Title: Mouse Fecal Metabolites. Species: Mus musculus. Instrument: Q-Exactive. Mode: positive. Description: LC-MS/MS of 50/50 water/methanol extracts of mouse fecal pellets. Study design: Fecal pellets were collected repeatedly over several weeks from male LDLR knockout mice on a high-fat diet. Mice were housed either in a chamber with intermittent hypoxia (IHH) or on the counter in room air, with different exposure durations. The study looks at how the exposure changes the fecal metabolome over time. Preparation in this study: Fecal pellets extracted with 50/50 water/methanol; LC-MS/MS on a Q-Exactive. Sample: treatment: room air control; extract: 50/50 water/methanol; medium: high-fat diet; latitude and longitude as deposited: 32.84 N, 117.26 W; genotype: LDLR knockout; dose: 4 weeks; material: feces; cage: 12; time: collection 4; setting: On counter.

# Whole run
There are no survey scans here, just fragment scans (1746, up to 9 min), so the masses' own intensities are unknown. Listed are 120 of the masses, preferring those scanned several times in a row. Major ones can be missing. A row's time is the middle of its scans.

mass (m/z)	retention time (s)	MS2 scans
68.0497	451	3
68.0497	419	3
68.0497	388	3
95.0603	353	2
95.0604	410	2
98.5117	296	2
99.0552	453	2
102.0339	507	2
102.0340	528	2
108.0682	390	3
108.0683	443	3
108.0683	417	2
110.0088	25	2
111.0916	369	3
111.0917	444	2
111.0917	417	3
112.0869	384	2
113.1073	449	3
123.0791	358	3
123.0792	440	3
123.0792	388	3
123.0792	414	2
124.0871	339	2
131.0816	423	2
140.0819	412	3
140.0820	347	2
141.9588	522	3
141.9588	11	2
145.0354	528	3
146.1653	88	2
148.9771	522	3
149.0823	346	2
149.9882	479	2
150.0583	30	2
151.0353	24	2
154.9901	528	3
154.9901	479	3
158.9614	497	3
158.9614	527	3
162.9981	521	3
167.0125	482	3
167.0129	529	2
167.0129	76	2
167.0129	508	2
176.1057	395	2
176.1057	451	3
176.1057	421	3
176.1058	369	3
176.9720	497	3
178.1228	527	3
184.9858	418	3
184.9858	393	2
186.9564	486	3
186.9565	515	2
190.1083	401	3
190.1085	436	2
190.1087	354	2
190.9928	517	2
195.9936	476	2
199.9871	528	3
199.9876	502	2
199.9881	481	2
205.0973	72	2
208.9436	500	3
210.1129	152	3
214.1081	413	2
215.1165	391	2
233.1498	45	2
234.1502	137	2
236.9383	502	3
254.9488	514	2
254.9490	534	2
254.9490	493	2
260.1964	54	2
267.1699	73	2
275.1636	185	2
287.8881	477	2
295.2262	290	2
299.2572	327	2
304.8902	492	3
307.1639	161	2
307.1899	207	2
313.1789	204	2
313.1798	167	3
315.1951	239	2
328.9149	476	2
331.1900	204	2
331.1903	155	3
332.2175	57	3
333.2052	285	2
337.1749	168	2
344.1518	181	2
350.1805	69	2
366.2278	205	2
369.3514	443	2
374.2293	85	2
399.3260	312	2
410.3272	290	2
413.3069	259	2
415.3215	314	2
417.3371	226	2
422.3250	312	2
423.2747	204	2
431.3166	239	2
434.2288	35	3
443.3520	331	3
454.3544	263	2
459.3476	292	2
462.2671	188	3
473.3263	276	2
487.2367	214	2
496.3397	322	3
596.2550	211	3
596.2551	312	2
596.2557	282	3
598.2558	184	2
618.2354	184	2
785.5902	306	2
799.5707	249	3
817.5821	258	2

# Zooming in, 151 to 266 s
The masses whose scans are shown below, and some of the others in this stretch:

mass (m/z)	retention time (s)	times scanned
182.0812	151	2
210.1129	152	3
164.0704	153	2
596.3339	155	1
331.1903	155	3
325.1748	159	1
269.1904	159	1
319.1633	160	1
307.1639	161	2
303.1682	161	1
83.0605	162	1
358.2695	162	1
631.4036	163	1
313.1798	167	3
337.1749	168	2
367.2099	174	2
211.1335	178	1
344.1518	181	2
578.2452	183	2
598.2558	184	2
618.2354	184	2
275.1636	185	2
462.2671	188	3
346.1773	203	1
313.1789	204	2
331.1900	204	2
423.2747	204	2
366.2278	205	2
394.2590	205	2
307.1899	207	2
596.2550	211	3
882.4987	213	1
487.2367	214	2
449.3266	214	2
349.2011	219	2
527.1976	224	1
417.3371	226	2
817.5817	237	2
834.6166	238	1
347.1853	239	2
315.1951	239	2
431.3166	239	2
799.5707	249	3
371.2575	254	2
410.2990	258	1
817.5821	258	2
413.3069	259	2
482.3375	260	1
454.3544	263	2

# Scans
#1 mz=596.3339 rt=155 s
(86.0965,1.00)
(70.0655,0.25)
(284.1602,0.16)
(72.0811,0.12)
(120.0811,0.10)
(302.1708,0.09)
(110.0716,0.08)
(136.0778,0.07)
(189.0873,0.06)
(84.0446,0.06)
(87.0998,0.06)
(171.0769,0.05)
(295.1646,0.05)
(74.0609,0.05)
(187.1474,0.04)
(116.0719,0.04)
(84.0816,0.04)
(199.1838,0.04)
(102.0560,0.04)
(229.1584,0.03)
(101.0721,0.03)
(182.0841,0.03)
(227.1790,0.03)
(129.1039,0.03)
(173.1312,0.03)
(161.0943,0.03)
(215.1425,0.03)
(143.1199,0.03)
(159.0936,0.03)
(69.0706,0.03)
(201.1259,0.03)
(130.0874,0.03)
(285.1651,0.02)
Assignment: By mass alone: 120.0811 C8H10N+, 86.0965 C5H12N+, 84.0446 C4H6NO+, 72.0811 C4H10N+, 70.0655 C4H8N+.

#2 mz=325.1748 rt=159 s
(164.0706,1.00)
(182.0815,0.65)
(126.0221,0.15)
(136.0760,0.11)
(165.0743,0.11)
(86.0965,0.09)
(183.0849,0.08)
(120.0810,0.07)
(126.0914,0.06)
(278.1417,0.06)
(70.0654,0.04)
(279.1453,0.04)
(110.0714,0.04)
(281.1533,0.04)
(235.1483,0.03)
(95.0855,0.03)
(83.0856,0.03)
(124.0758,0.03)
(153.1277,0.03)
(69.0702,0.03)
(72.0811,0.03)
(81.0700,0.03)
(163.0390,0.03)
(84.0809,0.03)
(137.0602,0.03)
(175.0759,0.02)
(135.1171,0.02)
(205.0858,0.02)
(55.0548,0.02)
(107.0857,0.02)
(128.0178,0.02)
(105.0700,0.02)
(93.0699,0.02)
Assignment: Tentative composition C16H25N2O5+. The call may need more than this one scan. (p = 0.63).
Fragment ions: 70.0654 = C4H8N+; 86.0965 = C5H12N+; 120.0810 = C8H10N+; 126.0914 = C7H12NO+; 136.0760 = C8H10NO+; 164.0706 = C9H10NO2+; 182.0815 = C9H12NO3+

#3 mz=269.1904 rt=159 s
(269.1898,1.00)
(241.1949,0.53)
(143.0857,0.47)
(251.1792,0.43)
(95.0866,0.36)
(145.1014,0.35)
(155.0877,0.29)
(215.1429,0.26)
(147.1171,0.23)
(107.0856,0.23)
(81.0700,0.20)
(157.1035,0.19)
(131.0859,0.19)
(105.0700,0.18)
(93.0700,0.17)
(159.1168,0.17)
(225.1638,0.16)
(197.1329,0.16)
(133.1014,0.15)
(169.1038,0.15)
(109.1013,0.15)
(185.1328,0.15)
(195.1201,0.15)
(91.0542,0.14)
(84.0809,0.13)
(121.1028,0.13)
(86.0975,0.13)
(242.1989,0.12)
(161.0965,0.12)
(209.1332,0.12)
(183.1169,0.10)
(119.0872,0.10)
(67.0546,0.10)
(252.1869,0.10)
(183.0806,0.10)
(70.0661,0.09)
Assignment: Losses from the precursor: H2O to 251.1792, CO to 241.1949. By mass alone: 159.1168 C12H15+, 147.1171 C11H15+, 145.1014 C11H13+, 143.0857 C11H11+, 133.1014 C10H13+, 131.0859 C10H11+, 109.1013 C8H13+, 107.0856 C8H11+, 105.0700 C8H9+, 95.0866 C7H11+, 93.0700 C7H9+, 91.0542 C7H7+, 81.0700 C6H9+, 67.0546 C5H7+.

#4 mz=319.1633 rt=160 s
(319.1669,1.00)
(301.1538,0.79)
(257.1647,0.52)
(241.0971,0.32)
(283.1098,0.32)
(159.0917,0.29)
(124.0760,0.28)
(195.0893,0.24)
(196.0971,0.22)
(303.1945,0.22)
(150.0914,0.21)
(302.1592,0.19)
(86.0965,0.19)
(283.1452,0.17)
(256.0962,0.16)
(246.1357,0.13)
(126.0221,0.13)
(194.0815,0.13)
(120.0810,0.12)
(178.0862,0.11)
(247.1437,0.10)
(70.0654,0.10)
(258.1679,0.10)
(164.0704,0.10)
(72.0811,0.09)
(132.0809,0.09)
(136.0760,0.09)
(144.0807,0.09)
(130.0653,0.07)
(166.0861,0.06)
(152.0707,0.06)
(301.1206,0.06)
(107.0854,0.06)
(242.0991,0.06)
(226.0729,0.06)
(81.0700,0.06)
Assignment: Likely calcium adduct ion: CaC11H27N4O4+. (p = 0.53)

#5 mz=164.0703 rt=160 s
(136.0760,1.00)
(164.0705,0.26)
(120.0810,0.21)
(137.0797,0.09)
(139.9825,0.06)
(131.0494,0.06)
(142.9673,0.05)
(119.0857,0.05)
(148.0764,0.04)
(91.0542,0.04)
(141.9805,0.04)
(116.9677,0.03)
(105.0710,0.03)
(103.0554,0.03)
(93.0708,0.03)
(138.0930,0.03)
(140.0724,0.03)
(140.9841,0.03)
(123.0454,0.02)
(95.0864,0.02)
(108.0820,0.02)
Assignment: [M+H-H2O]+ of C9H11NO3; a weak lead is Tyrosine, NC(Cc1ccc(O)cc1)C(=O)O or something close to it. (p = 0.58).
Fragment ions: 91.0542 = C7H7+; 120.0810 = C8H10N+; 136.0760 = C8H10NO+; 164.0705 = precursor
Candidates for C9H11NO3 [M+H-H2O]+, with the chance of each: Tyrosine, NC(Cc1ccc(O)cc1)C(=O)O: 0.07; 3-Hydroxyphenylalanine, NC(Cc1cccc(O)c1)C(=O)O: 0.03; none of these: 0.90

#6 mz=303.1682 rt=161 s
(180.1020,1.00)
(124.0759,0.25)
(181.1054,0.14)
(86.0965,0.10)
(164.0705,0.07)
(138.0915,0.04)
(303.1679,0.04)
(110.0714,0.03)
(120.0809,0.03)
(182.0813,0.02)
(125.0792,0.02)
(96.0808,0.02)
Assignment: Tentative composition C17H23N2O3+. (p = 0.53).
Fragment ions: 86.0965 = C5H12N+; 124.0759 = C7H10NO+; 138.0915 = C8H12NO+; 164.0705 = C9H10NO2+; 180.1020 = C10H14NO2+; 303.1679 = precursor

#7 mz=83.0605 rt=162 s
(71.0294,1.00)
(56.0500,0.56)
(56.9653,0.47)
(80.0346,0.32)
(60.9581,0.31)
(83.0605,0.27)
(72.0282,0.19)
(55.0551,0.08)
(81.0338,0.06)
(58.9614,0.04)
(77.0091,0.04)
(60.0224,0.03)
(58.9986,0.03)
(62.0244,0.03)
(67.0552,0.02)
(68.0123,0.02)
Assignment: Composition C4H7N2+; not identified further. A better scan would help confirm this. Much of the strong signal is not assigned to this ion.

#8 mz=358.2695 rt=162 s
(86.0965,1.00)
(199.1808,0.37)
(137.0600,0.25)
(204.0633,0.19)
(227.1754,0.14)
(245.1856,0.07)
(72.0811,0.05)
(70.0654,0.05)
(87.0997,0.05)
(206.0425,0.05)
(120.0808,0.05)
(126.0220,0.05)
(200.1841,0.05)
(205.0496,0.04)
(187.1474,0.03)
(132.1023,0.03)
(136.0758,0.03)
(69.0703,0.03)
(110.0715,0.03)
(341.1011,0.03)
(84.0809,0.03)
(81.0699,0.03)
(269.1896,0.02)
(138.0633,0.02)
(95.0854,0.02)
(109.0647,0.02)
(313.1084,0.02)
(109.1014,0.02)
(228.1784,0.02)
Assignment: C18H36N3O4+; most likely C18H35N3O4 as [M+H]+. No structure assigned. (p = 0.97).
Fragment ions: 70.0654 = C4H8N+; 72.0811 = C4H10N+; 86.0965 = C5H12N+; 120.0808 = C8H10N+; 137.0600 = C8H9O2+; 199.1808 = C11H23N2O+; 227.1754 = C12H23N2O2+; 245.1856 = C12H25N2O3+
Candidates for C18H35N3O4 [M+H]+, with the chance of each: Leu-leu-leu, CC(C)CC(N)C(=O)NC(CC(C)C)C(=O)NC(CC(C)C)C(=O)O: 0.12; Leu-Leu-Ile, CCC(C)C(NC(=O)C(CC(C)C)NC(=O)C(N)CC(C)C)C(=O)O: 0.05; Ile-Ile-Ile, CCC(C)C(N)C(=O)NC(C(=O)NC(C(=O)O)C(C)CC)C(C)CC: 0.04; Leu-Ile-Leu, CCC(C)C(NC(=O)C(N)CC(C)C)C(=O)NC(CC(C)C)C(=O)O: 0.04; Ile-Ile-Leu, CCC(C)C(N)C(=O)NC(C(=O)NC(CC(C)C)C(=O)O)C(C)CC: 0.03; none of these: 0.72

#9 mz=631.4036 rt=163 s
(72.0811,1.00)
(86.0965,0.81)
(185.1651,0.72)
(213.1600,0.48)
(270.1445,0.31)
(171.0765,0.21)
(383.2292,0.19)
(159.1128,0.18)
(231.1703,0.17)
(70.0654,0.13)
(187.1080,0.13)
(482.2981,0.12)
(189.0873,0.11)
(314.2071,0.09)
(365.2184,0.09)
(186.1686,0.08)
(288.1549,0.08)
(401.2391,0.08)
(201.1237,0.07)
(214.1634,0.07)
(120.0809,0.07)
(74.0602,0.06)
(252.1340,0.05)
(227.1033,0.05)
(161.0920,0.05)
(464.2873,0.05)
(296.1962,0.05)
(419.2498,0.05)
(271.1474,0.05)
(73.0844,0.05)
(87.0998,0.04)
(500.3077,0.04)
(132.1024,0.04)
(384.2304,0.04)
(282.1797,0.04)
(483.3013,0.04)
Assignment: [M+H]+ of C29H54N6O9; a weak lead is CC(C)CC(N)C(=O)NC(C(=O)NC(C(=O)NC(C(=O)NC(CO)C(=O)NC(CC(C)C)C(=O)O)C(C)C)C(C)O)C(C)C or something close to it. (p = 0.51).
Fragment ions: 70.0654 = C4H8N+; 72.0811 = C4H10N+; 74.0602 = C3H8NO+; 86.0965 = C5H12N+; 120.0809 = C8H10N+; 132.1024 = C6H14NO2+; 159.1128 = C7H15N2O2+; 161.0920 = C6H13N2O3+; 171.0765 = C7H11N2O3+; 185.1651 = C10H21N2O+; 187.1080 = C8H15N2O3+; 201.1237 = C9H17N2O3+; 213.1600 = C11H21N2O2+; 231.1703 = C11H23N2O3+; 252.1340 = C12H18N3O3+; 270.1445 = C12H20N3O4+; 288.1549 = C12H22N3O5+; 296.1962 = C15H26N3O3+; 314.2071 = C15H28N3O4+; 464.2873 = C22H42NO9+

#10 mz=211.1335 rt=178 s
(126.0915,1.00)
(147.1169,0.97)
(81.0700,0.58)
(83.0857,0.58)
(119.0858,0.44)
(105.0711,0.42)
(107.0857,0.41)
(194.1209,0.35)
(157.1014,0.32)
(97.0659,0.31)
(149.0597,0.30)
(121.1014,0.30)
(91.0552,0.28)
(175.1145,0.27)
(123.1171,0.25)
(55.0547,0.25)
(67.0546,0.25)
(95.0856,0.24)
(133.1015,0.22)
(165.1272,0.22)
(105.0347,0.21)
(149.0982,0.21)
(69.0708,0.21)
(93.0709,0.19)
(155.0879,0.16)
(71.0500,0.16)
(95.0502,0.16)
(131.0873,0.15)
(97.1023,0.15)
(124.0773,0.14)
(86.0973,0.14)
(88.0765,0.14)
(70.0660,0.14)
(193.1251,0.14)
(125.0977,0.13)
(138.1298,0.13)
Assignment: Losses from the precursor: CH2O2 to 165.1272, 3 H2O to 157.1014, CH2O2 + H2O to 147.1169. By mass alone: 147.1169 C11H15+, 133.1015 C10H13+, 123.1171 C9H15+, 121.1014 C9H13+, 119.0858 C9H11+, 107.0857 C8H11+, 97.1023 C7H13+, 97.0659 C6H9O+, 95.0856 C7H11+, 95.0502 C6H7O+, 93.0709 C7H9+, 91.0552 C7H7+, 88.0765 C4H10NO+, 86.0973 C5H12N+, 83.0857 C6H11+, 81.0700 C6H9+, 71.0500 C4H7O+, 69.0708 C5H9+, 67.0546 C5H7+, 55.0547 C4H7+.

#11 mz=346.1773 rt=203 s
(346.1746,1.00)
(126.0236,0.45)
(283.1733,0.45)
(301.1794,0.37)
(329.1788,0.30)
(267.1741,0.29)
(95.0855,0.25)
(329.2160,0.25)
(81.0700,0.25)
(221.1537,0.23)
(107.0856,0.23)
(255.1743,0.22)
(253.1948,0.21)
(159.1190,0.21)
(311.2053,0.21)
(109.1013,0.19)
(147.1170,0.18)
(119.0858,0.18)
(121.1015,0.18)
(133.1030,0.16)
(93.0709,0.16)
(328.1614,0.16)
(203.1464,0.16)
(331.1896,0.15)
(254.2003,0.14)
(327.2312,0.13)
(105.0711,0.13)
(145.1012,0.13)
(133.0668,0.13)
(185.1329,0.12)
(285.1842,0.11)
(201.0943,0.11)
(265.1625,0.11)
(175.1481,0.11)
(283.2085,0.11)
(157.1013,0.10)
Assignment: By mass alone: 157.1013 C12H13+, 147.1170 C11H15+, 145.1012 C11H13+, 121.1015 C9H13+, 119.0858 C9H11+, 109.1013 C8H13+, 107.0856 C8H11+, 95.0855 C7H11+, 93.0709 C7H9+, 81.0700 C6H9+.

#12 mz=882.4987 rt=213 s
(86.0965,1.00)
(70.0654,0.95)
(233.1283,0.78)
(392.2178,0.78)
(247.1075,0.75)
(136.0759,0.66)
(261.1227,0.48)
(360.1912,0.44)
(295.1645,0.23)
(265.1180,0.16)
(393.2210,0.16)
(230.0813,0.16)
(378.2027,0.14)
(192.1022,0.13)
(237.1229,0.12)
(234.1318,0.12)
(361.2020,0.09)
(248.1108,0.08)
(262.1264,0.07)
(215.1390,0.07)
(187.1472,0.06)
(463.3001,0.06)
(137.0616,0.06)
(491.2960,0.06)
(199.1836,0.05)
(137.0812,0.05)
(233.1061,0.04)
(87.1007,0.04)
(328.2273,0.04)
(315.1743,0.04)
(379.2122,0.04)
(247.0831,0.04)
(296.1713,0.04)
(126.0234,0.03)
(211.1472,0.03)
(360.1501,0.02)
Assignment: By mass alone: 86.0965 C5H12N+, 70.0654 C4H8N+.

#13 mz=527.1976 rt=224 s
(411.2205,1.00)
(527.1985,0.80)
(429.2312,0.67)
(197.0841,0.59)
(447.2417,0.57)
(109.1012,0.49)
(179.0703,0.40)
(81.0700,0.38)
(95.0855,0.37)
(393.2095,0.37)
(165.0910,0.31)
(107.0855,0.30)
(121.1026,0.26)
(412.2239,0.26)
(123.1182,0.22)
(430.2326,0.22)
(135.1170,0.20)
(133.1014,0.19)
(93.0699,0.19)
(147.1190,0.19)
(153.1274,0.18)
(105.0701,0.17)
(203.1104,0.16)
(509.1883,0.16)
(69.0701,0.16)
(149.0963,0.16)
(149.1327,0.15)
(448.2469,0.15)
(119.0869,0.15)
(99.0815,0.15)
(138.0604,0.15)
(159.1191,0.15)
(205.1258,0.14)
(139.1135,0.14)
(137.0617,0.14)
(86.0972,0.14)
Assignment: Losses from the precursor: H2O to 509.1883, SO3 to 447.2417. By mass alone: 149.1327 C11H17+, 135.1170 C10H15+, 133.1014 C10H13+, 123.1182 C9H15+, 121.1026 C9H13+, 109.1012 C8H13+, 107.0855 C8H11+, 105.0701 C8H9+, 99.0815 C6H11O+, 95.0855 C7H11+, 93.0699 C7H9+, 86.0972 C5H12N+, 81.0700 C6H9+, 69.0701 C5H9+.

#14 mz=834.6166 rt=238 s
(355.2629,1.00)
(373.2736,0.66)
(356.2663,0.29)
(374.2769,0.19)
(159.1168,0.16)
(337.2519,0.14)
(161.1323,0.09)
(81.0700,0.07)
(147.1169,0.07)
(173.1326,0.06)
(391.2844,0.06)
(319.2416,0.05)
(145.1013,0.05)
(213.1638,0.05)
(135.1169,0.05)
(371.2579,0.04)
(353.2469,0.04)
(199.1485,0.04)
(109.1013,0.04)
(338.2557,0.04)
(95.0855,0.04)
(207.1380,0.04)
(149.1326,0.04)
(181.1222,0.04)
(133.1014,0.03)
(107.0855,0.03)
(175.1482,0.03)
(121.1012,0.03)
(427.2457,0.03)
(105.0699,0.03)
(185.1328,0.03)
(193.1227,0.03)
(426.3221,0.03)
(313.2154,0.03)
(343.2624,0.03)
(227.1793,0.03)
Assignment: Tentative composition C41H88NO15+. The call may need more than this one scan. (p = 0.51).
Fragment ions: 81.0700 = C6H9+; 109.1013 = C8H13+; 135.1169 = C10H15+; 145.1013 = C11H13+; 147.1169 = C11H15+; 159.1168 = C12H15+; 161.1323 = C12H17+; 173.1326 = C13H17+; 199.1485 = C15H19+; 213.1638 = C16H21+; 319.2416 = C24H31+; 337.2519 = C24H33O+; 353.2469 = C24H33O2+; 355.2629 = C24H35O2+; 371.2579 = C24H35O3+; 373.2736 = C24H37O3+; 391.2844 = C24H39O4+
Candidates for C41H84O15 [M+NH4]+, with the chance of each: CCCCCCCCCCCCCOCCOCCOCCOCCOCCOCCOCCOCCOCCOCCOCCOCCOCCOCCO: 0.19; CC(C)CCCCCCCCCCOCCOCCOCCOCCOCCOCCOCCOCCOCCOCCOCCOCCOCCOCCO: 0.06; none of these: 0.75

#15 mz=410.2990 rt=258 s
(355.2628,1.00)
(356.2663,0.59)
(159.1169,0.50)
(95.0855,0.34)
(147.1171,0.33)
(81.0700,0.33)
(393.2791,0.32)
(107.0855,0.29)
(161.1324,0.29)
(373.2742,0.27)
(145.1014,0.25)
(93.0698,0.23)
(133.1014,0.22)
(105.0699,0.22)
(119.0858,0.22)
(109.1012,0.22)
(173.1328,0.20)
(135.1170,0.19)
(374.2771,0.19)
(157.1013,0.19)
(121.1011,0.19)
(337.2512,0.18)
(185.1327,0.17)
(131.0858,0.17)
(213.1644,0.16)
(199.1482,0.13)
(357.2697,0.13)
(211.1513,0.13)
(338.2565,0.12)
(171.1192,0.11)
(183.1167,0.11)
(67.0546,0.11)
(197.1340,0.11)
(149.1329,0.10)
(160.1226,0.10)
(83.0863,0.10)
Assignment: Likely Muricholic acid, CC(CCC(=O)O)C1CCC2C3C(O)C(O)C4CC(O)CCC4(C)C3CCC12C or a close isomer (C24H40O5, [M+H]+). (p = 0.83) Class: Steroids and steroid derivatives. What was isolated is the M+1 isotope of that ion.

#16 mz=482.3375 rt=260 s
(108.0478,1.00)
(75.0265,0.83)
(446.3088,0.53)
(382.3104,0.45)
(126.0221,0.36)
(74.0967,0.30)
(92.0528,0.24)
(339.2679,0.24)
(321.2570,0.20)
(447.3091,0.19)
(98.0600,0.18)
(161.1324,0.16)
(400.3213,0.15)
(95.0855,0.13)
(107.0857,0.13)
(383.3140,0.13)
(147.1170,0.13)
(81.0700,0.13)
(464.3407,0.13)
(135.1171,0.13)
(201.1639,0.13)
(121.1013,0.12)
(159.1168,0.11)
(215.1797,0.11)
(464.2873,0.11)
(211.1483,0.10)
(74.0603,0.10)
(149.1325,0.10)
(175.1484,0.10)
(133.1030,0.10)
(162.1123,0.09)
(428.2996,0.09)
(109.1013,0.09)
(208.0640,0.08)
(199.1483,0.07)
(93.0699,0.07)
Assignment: By mass alone: 161.1324 C12H17+, 159.1168 C12H15+, 149.1325 C11H17+, 147.1170 C11H15+, 135.1171 C10H15+, 121.1013 C9H13+, 109.1013 C8H13+, 107.0857 C8H11+, 95.0855 C7H11+, 93.0699 C7H9+, 81.0700 C6H9+, 74.0967 C4H12N+, 74.0603 C3H8NO+.

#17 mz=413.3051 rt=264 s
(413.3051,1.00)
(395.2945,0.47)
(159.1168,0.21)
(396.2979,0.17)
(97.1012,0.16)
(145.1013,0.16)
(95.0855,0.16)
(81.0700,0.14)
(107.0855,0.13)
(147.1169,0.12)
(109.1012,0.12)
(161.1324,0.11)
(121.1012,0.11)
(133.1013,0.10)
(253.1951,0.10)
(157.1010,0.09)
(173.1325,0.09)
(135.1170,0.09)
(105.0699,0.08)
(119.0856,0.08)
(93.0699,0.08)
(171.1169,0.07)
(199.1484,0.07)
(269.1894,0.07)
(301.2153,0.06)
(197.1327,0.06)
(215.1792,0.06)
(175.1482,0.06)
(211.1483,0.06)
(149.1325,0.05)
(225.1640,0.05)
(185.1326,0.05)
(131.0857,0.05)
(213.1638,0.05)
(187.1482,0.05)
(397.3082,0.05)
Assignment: C27H41O3+; most likely C27H44O5 as [M+H-2H2O]+. No structure assigned. (p = 0.71). Class: Steroids and steroid derivatives.
Fragment ions: 81.0700 = C6H9+; 93.0699 = C7H9+; 95.0855 = C7H11+; 97.1012 = C7H13+; 105.0699 = C8H9+; 107.0855 = C8H11+; 109.1012 = C8H13+; 119.0856 = C9H11+; 121.1012 = C9H13+; 131.0857 = C10H11+; 133.1013 = C10H13+; 135.1170 = C10H15+; 145.1013 = C11H13+; 147.1169 = C11H15+; 149.1325 = C11H17+; 157.1010 = C12H13+; 159.1168 = C12H15+; 161.1324 = C12H17+; 171.1169 = C13H15+; 173.1325 = C13H17+; 175.1482 = C13H19+; 185.1326 = C14H17+; 187.1482 = C14H19+; 197.1327 = C15H17+; 199.1484 = C15H19+; 211.1483 = C16H19+; 213.1638 = C16H21+; 215.1792 = C16H23+; 225.1640 = C17H21+; 253.1951 = C19H25+; 269.1894 = C19H25O+; 301.2153 = C20H29O2+; 395.2945 = C27H39O2+; 413.3051 = precursor

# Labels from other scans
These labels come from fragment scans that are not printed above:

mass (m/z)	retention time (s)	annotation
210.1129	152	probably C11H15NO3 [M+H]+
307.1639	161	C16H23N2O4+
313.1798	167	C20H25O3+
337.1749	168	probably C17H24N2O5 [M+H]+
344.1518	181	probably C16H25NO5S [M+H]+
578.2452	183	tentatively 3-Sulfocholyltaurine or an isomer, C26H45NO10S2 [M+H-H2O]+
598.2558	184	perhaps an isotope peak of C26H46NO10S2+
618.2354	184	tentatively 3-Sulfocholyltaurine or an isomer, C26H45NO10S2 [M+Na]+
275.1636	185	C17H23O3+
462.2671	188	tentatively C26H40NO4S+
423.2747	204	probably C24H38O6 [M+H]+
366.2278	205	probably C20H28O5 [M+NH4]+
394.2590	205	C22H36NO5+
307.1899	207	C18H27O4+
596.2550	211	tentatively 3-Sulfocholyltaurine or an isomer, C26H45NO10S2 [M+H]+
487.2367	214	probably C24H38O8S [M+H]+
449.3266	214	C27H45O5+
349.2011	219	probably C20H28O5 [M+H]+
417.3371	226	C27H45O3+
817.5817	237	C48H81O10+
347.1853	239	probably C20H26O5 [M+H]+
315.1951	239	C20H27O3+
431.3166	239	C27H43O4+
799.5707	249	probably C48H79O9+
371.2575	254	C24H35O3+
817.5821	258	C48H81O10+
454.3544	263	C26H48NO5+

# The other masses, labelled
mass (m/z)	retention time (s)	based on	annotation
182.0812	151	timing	probably [M+H]+ of the molecule that gives 164.0704 (tentatively Tyrosine or an isomer)
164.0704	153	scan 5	tentatively Tyrosine or an isomer, C9H11NO3 [M+H-H2O]+
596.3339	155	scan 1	unlabelled
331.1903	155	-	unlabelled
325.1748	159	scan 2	tentatively C16H25N2O5+
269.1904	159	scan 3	unlabelled
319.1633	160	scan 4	probably a calcium adduct ion
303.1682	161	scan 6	tentatively C17H23N2O3+
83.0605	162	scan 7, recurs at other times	probably C4H7N2+ (the spectrum may be mixed) (perhaps background, or a peak's tail)
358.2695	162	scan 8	probably C18H35N3O4 [M+H]+
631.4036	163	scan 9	tentatively CC(C)CC(N)C(=O)NC(C(=O)NC(C(=O)NC(C(=O)NC(CO)C(=O)NC(CC(C)C)C(=O)O)C(C)C)C(C)O)C(C)C or an isomer, C29H54N6O9 [M+H]+
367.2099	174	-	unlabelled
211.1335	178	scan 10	unlabelled
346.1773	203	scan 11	unlabelled
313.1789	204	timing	probably [M+H-2H2O]+ of the molecule that gives 366.2278 (C20H28O5)
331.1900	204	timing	probably [M+H-H2O]+ of the molecule that gives 366.2278 (C20H28O5)
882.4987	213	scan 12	unlabelled
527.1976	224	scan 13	unlabelled
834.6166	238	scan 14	tentatively C41H88NO15+
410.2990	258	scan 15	perhaps an isotope peak of C24H41O5+
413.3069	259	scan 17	probably C27H44O5 [M+H-2H2O]+
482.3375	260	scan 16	unlabelled

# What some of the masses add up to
- At 153 s, 2 masses probably come from one molecule, tentatively Tyrosine or an isomer (C9H11NO3): 164.0704 [M+H-H2O]+ and 182.0812 [M+H]+.
- At 205 s, 3 masses probably come from one molecule, C20H28O5: 366.2278 [M+NH4]+, 331.1900 [M+H-H2O]+ and 313.1789 [M+H-2H2O]+.